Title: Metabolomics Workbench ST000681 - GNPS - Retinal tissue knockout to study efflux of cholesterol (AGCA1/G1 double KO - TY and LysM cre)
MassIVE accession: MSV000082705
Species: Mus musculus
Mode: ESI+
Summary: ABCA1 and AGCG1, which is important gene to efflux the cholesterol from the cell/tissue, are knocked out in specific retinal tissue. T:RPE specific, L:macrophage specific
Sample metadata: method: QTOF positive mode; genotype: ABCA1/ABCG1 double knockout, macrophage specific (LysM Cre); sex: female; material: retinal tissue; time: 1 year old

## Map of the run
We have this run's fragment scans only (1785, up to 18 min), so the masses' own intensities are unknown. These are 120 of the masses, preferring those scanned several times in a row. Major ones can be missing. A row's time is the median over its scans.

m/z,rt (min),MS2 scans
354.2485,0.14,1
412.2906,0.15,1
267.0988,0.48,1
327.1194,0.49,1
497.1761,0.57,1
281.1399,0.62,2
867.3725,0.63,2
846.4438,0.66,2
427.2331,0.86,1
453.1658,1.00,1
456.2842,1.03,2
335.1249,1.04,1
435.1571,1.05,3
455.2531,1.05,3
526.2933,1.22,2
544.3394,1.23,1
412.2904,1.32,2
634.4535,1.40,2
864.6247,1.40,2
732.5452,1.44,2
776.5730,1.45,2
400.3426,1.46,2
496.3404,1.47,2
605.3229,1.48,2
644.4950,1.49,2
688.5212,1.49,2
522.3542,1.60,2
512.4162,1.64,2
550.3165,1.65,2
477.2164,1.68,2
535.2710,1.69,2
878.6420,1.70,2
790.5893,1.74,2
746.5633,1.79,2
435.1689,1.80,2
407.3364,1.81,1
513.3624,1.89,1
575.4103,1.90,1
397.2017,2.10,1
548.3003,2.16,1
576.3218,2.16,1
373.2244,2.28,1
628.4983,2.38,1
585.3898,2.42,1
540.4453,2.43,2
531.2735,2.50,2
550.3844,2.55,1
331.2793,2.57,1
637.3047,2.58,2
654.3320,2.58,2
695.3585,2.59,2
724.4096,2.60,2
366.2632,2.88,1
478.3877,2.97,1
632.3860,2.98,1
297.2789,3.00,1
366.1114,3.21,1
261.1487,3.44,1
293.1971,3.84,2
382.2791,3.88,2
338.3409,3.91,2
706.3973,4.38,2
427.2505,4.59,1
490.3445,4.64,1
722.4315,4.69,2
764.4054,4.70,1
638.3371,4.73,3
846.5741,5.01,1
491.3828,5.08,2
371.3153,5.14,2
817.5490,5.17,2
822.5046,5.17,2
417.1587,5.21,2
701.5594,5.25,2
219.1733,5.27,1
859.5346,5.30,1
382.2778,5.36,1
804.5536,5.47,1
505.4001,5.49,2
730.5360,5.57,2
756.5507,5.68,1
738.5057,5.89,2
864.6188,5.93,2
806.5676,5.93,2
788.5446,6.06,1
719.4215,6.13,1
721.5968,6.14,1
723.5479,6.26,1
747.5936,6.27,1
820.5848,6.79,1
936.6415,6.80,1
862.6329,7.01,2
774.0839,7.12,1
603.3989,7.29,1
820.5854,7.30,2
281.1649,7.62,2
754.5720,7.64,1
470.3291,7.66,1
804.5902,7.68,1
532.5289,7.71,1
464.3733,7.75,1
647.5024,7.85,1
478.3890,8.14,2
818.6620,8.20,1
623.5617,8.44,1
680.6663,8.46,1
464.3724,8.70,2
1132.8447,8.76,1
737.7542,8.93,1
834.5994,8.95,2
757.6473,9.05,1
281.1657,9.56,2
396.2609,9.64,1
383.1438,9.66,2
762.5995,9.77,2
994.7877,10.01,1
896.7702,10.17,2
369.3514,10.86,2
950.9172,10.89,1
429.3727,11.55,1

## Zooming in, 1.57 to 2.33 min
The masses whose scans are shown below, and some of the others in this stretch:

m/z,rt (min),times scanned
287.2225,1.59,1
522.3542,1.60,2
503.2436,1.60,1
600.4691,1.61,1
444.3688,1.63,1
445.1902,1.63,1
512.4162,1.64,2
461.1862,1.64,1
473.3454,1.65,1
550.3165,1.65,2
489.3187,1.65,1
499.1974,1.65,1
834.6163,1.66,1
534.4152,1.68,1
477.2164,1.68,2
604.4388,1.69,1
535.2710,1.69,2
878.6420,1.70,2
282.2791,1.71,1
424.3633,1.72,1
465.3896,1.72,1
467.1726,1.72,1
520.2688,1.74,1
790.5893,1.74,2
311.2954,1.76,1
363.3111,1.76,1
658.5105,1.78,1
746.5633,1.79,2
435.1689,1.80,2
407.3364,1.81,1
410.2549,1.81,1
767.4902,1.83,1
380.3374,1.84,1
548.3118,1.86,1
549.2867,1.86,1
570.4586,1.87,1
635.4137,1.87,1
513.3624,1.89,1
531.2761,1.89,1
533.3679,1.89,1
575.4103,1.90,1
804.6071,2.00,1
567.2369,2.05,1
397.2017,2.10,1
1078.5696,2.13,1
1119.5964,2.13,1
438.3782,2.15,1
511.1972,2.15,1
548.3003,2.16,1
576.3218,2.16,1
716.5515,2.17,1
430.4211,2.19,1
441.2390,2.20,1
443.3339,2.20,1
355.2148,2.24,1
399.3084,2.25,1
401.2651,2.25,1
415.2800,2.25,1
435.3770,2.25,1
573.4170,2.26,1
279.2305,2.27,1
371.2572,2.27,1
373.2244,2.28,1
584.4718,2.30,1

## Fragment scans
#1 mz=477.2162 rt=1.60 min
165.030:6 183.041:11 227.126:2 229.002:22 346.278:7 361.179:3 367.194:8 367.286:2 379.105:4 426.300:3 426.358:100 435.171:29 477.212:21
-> Ion formula probably C22H39O7P2+. A better scan would help confirm this. Some main peaks are unassigned, so the spectrum may be mixed.

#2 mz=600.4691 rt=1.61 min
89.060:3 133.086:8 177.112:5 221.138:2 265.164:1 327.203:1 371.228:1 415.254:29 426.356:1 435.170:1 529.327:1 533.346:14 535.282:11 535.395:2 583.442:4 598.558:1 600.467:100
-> [M+NH4]+ of C30H62O10; probably Polidocanol, CCCCCCCCCCCCOCCOCCOCCOCCOCCOCCOCCOCCOCCO or a near isomer. Confidence 0.71.
Peak assignments: 89.060: C4H9O2+ | 133.086: C6H13O3+ | 177.112: C8H17O4+ | 221.138: C10H21O5+ | 371.228: C16H35O9+ | 415.254: C18H39O10+ (loss of C12H27N) | 583.442: C30H63O10+ (loss of NH3) | 600.467: precursor

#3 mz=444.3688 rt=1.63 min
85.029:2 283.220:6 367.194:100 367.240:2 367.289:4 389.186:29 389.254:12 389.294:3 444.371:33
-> Ion formula probably C25H50NO5+. A better scan would help confirm this. Some main peaks are unassigned, so the spectrum may be mixed.

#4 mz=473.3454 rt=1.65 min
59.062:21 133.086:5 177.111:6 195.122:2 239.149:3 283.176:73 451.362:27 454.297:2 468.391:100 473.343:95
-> Ion formula probably C24H50NaO7+.

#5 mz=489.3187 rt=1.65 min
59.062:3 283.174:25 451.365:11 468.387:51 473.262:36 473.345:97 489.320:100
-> The ion is C29H45O6+. May be an in-source fragment. Some main peaks are unassigned, so the spectrum may be mixed.

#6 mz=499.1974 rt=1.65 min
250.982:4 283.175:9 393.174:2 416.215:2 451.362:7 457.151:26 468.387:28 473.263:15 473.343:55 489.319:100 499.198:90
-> Ion formula probably C22H38NaO7P2+. This ion alone may not settle the call. Some main peaks are unassigned, so the spectrum may be mixed.

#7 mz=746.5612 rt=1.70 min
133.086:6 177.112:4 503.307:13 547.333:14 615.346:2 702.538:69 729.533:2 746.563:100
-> Ion formula probably C37H80NO13+. A better scan would help confirm this.

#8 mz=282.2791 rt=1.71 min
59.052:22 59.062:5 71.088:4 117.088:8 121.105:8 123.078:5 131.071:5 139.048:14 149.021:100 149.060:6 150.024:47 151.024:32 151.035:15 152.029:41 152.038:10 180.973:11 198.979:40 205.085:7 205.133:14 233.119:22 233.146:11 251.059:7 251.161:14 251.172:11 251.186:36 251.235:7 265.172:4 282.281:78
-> Ion formula probably C18H36NO+. Some main peaks are unassigned, so the spectrum may be mixed.

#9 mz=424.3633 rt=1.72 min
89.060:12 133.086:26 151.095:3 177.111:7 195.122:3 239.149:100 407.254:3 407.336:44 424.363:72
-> [M+NH4]+ of C22H46O6; probably Laureth-5, CCCCCCCCCCCCOCCOCCOCCOCCOCCO or a near isomer. Confidence 0.78. Class: Organooxygen compounds.
Peak assignments: 239.149: C10H23O6+ (loss of C12H27N) | 407.336: C22H47O6+ (loss of NH3) | 424.363: precursor

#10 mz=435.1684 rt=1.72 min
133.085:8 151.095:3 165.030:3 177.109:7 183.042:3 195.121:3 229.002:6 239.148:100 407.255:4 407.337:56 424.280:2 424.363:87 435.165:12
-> Ion formula probably C19H33O7P2+. A better scan would help confirm this. Some main peaks are unassigned, so the spectrum may be mixed.

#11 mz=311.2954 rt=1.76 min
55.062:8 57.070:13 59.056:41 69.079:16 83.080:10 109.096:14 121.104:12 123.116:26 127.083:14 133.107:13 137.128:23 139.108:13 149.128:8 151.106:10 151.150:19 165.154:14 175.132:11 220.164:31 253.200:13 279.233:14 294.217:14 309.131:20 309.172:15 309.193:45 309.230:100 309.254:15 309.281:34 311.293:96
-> Ion formula probably C20H39O2+. Some main peaks are unassigned, so the spectrum may be mixed.

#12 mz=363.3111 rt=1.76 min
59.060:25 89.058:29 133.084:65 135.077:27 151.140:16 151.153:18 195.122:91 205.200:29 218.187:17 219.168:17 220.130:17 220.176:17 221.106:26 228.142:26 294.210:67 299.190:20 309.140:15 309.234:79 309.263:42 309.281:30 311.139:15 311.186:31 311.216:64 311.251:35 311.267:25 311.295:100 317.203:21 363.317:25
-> The ion is C20H43O5+. A better scan would help confirm this. Some main peaks are unassigned, so the spectrum may be mixed.

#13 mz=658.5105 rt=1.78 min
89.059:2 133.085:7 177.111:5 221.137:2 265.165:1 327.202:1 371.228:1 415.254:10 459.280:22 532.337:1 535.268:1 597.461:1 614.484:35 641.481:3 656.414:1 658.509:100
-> Ion formula probably C33H72NO11+. A better scan would help confirm this. Confidence 0.68.
Peak assignments: 89.059: C4H9O2+ | 133.085: C6H13O3+ | 177.111: C8H17O4+ | 221.137: C10H21O5+ | 415.254: C18H39O10+ | 459.280: C20H43O11+ (loss of C13H29N) | 641.481: C33H69O11+ (loss of NH3) | 658.509: precursor
Candidates for C33H68O11 [M+NH4]+, with the chance of each: 0.18 CCCCCCCCCCCC(C)OCCOCCOCCOCCOCCOCCOCCOCCOCCOCCO | 0.07 C13-Alcohol-10-ethoxylate, CCCCCCCCCCCCCOCCOCCOCCOCCOCCOCCOCCOCCOCCOCCO | 0.75 none of these

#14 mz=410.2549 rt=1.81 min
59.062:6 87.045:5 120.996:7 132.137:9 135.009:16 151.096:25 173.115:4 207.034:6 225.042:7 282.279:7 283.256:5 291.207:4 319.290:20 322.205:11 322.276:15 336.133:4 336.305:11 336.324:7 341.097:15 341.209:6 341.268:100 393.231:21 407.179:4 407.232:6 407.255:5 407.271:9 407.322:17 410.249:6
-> Low-mass fragments fit 132.137 C7H18NO+, 87.045 C4H7O2+.

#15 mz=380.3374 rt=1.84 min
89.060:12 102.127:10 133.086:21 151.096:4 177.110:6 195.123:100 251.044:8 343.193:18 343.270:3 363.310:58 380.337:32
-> [M+NH4]+ of C20H42O5; probably 3,6,9,12-Tetraoxatetracosan-1-ol, CCCCCCCCCCCCOCCOCCOCCOCCO or a near isomer. Confidence 0.78.
Peak assignments: 151.096: C6H15O4+ | 195.123: C8H19O5+ (loss of C12H27N) | 363.310: C20H43O5+ (loss of NH3) | 380.337: precursor

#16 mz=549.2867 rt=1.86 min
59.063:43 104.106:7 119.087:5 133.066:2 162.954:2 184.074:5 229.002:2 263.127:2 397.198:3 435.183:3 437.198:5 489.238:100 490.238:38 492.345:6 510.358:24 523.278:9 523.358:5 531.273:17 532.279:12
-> Neutral losses: H2O to 531.273. Low-mass fragments fit 104.106 C5H14NO+.

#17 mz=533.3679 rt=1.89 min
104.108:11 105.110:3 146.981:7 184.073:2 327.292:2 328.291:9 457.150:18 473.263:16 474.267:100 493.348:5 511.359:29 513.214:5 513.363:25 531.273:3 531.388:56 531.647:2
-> Neutral losses: HF to 513.363. Low-mass fragments fit 104.108 C5H14NO+.

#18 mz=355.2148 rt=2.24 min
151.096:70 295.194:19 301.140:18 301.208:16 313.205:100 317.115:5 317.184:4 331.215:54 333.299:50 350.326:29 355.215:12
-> Neutral losses: C2H2O to 313.205, C2H4O2 to 295.194.

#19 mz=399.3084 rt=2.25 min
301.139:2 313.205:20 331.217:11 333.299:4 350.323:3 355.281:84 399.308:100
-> Ion formula probably C21H44NaO5+. Confidence 0.76.
Peak assignments: 333.299: C19H41O4+ (loss of C2H3NaO) | 399.308: precursor
Candidates for C21H44O5 [M+Na]+, with the chance of each: 0.11 2-[2-[2-(2-tridecoxyethoxy)ethoxy]ethoxy]ethanol, CCCCCCCCCCCCCOCCOCCOCCOCCO | 0.89 none of these

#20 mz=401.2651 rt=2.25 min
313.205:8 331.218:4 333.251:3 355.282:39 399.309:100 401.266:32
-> Ion formula probably C23H38NaO4+. This ion alone may not settle the call. Some main peaks are unassigned, so the spectrum may be mixed.

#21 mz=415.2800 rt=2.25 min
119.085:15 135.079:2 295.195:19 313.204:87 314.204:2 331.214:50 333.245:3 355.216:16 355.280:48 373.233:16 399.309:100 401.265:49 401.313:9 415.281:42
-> Neutral losses: C3H6 to 373.233. Low-mass fragments fit 119.085 C9H11+.

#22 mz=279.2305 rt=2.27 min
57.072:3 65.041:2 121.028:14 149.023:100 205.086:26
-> Ion formula probably C16H32NaO2+. This ion alone may not settle the call. Some main peaks are unassigned, so the spectrum may be mixed.

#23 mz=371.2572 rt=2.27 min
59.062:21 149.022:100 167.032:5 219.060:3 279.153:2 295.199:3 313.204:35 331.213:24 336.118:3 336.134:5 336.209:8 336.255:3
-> Ion formula probably C19H40KO4+. This ion alone may not settle the call.

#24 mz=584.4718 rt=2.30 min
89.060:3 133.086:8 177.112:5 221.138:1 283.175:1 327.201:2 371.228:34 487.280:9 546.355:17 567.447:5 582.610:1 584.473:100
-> [M+NH4]+ of C30H62O9; a weak lead is CCCCCCCCCCCCCCOCCOCCOCCOCCOCCOCCOCCOCCO or something close to it. Confidence 0.51.
Peak assignments: 89.060: C4H9O2+ | 133.086: C6H13O3+ | 177.112: C8H17O4+ | 327.201: C14H31O8+ | 371.228: C16H35O9+ | 567.447: C30H63O9+ (loss of NH3) | 584.473: precursor
Candidates for C30H62O9 [M+NH4]+, with the chance of each: 0.42 CCCCCCCCCCCCCCOCCOCCOCCOCCOCCOCCOCCOCCO | 0.05 CCCCCCCCCCCCC(C)OCCOCCOCCOCCOCCOCCOCCOCCO (in silico) | 0.53 none of these

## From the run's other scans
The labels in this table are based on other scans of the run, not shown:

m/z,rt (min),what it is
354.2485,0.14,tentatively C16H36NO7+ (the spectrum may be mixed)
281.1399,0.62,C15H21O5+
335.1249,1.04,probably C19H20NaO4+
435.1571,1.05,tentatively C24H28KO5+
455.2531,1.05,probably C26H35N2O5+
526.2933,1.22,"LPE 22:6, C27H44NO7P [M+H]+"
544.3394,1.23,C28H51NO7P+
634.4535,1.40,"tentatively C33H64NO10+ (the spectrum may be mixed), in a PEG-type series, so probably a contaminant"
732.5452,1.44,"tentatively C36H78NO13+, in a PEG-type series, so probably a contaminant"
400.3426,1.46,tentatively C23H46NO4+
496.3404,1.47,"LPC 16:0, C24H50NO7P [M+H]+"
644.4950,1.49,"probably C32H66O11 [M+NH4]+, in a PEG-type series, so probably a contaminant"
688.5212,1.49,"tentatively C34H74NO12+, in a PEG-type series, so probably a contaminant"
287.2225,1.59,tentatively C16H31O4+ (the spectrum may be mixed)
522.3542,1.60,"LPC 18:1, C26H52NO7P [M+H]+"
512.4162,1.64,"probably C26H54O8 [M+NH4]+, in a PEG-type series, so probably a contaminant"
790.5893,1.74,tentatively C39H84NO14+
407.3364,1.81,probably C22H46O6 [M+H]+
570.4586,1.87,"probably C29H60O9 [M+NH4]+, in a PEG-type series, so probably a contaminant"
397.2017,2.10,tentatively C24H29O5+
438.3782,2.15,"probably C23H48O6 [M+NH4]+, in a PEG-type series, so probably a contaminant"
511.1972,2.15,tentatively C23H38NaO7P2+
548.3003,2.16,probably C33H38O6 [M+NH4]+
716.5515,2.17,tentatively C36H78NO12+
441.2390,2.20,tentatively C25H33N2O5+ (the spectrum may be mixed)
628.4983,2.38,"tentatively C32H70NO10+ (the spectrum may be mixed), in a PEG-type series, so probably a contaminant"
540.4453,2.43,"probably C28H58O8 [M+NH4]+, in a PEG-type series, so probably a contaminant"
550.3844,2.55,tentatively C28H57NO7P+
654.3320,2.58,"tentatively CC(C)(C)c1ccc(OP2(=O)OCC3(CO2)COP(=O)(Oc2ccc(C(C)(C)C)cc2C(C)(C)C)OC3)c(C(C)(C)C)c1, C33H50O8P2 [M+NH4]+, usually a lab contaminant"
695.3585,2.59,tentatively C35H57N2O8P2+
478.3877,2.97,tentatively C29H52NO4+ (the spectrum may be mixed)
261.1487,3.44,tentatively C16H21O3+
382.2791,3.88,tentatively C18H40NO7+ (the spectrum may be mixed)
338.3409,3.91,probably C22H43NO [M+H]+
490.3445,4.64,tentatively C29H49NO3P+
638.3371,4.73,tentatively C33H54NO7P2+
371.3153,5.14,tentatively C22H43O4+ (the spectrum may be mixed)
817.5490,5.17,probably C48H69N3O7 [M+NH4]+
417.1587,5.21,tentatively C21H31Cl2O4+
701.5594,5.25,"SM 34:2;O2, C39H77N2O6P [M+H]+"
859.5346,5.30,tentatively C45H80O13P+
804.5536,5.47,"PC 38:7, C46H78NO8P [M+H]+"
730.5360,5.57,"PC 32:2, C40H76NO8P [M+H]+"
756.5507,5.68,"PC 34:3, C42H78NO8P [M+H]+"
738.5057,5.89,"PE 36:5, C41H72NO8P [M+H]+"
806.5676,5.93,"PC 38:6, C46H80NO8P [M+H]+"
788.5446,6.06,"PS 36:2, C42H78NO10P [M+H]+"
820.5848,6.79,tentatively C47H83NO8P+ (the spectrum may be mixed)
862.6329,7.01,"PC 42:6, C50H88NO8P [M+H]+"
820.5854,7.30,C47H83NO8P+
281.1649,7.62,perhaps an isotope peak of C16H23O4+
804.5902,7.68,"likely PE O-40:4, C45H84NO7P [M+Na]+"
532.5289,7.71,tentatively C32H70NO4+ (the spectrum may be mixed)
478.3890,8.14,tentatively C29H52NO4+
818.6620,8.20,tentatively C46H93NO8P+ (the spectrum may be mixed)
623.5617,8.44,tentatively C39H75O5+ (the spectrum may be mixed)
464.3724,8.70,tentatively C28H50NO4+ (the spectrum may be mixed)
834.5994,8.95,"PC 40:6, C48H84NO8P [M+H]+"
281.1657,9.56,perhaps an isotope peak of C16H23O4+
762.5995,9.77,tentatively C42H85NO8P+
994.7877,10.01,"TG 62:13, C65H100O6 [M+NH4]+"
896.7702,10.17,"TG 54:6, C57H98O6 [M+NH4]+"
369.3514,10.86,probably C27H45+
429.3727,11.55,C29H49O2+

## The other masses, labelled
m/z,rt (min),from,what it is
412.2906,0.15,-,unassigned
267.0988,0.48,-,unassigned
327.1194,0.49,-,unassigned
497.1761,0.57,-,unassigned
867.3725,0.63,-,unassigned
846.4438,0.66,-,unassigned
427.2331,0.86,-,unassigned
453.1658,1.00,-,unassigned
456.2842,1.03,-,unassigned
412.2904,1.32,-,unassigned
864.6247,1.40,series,"probably a PEG-type polymer or detergent, in a series 44.026 Da apart in neutral mass"
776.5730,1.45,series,"probably a PEG-type polymer or detergent, in a series 44.026 Da apart in neutral mass"
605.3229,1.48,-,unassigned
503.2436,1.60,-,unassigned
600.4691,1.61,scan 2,"likely Polidocanol or an isomer, C30H62O10 [M+NH4]+, usually a lab contaminant"
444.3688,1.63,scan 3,tentatively C25H50NO5+ (the spectrum may be mixed)
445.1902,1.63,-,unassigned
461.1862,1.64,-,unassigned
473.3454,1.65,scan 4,tentatively C24H50NaO7+
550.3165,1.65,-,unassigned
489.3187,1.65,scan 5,probably C29H45O6+ (the spectrum may be mixed)
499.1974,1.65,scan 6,tentatively C22H38NaO7P2+ (the spectrum may be mixed)
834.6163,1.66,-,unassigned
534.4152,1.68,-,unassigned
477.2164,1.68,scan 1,tentatively C22H39O7P2+ (the spectrum may be mixed)
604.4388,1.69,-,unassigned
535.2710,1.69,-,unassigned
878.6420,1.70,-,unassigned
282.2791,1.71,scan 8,tentatively C18H36NO+ (the spectrum may be mixed)
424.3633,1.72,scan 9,"likely Laureth-5 or an isomer, C22H46O6 [M+NH4]+, usually a lab contaminant"
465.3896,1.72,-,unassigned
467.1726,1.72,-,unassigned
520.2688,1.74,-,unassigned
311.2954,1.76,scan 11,tentatively C20H39O2+ (the spectrum may be mixed)
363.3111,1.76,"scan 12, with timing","probably [M+H]+ of the molecule that gives 380.3374 (likely 3,6,9,12-Tetraoxatetracosan-1-ol or an isomer), usually a lab contaminant"
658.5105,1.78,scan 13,tentatively C33H72NO11+
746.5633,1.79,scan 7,tentatively C37H80NO13+
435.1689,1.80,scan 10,tentatively C19H33O7P2+ (the spectrum may be mixed)
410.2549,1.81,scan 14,unassigned
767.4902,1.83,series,"probably a PEG-type polymer or detergent, in a series 44.026 Da apart in neutral mass"
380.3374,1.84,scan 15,"likely 3,6,9,12-Tetraoxatetracosan-1-ol or an isomer, C20H42O5 [M+NH4]+, usually a lab contaminant"
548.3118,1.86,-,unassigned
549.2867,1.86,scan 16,unassigned
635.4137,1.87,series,"probably a PEG-type polymer or detergent, in a series 44.026 Da apart in neutral mass"
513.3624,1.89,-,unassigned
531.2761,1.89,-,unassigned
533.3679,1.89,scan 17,unassigned
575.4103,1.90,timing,"probably [M+Na]+ of the molecule that gives 570.4586 (C29H60O9), in a PEG-type series, so probably a contaminant"
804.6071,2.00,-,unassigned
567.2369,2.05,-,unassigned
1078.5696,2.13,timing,probably [2M+NH4]+ of the molecule that gives 548.3003 (C33H38O6)
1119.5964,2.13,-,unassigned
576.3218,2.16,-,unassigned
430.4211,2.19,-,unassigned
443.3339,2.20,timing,"probably [M+Na]+ of the molecule that gives 438.3782 (C23H48O6), in a PEG-type series, so probably a contaminant"
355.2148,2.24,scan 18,unassigned
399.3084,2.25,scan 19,tentatively C21H44NaO5+
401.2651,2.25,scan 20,tentatively C23H38NaO4+ (the spectrum may be mixed)
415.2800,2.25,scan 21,unassigned
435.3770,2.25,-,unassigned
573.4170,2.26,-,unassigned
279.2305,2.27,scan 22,tentatively C16H32NaO2+ (the spectrum may be mixed)
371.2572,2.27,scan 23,tentatively C19H40KO4+
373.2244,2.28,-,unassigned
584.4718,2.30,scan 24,"tentatively CCCCCCCCCCCCCCOCCOCCOCCOCCOCCOCCOCCOCCO or an isomer, C30H62O9 [M+NH4]+, usually a lab contaminant"
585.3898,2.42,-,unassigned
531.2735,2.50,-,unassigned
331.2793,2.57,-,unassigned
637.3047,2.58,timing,"probably [M+H]+ of the molecule that gives 654.3320 (C33H50O8P2), usually a lab contaminant"
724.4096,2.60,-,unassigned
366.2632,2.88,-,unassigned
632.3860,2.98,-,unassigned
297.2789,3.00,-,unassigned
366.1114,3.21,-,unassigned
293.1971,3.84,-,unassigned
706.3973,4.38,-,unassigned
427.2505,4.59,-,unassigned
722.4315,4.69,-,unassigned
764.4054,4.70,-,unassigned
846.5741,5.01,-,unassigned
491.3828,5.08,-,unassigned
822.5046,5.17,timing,probably [M+Na]+ of the molecule that gives 817.5490 (C48H69N3O7)
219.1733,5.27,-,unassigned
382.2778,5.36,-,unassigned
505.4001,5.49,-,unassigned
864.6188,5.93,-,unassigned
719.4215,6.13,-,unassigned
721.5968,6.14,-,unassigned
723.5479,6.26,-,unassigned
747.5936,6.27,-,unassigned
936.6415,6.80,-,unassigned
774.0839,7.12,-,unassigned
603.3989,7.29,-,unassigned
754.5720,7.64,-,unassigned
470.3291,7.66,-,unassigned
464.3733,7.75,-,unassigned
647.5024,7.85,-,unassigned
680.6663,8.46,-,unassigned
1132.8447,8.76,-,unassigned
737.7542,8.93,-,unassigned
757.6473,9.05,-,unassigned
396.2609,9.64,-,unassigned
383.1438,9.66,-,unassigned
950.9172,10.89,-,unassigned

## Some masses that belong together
- At 1.84 min, 2 masses probably come from one molecule, likely 3,6,9,12-Tetraoxatetracosan-1-ol or an isomer (C20H42O5), usually a lab contaminant: 380.3374 [M+NH4]+ and 363.3111 [M+H]+.
- At 1.87 min, 2 masses probably come from one molecule, C29H60O9, in a PEG-type series, so probably a contaminant: 570.4586 [M+NH4]+ and 575.4103 [M+Na]+.
- At 2.15 min, 2 masses probably come from one molecule, C23H48O6, in a PEG-type series, so probably a contaminant: 438.3782 [M+NH4]+ and 443.3339 [M+Na]+.
- At 2.16 min, 2 masses probably come from one molecule, C33H38O6: 548.3003 [M+NH4]+ and 1078.5696 [2M+NH4]+.
- At 2.58 min, 2 masses probably come from one molecule, tentatively CC(C)(C)c1ccc(OP2(=O)OCC3(CO2)COP(=O)(Oc2ccc(C(C)(C)C)cc2C(C)(C)C)OC3)c(C(C)(C)C)c1 (C33H50O8P2), usually a lab contaminant: 654.3320 [M+NH4]+ and 637.3047 [M+H]+.
- At 5.17 min, 2 masses probably come from one molecule, C48H69N3O7: 817.5490 [M+NH4]+ and 822.5046 [M+Na]+.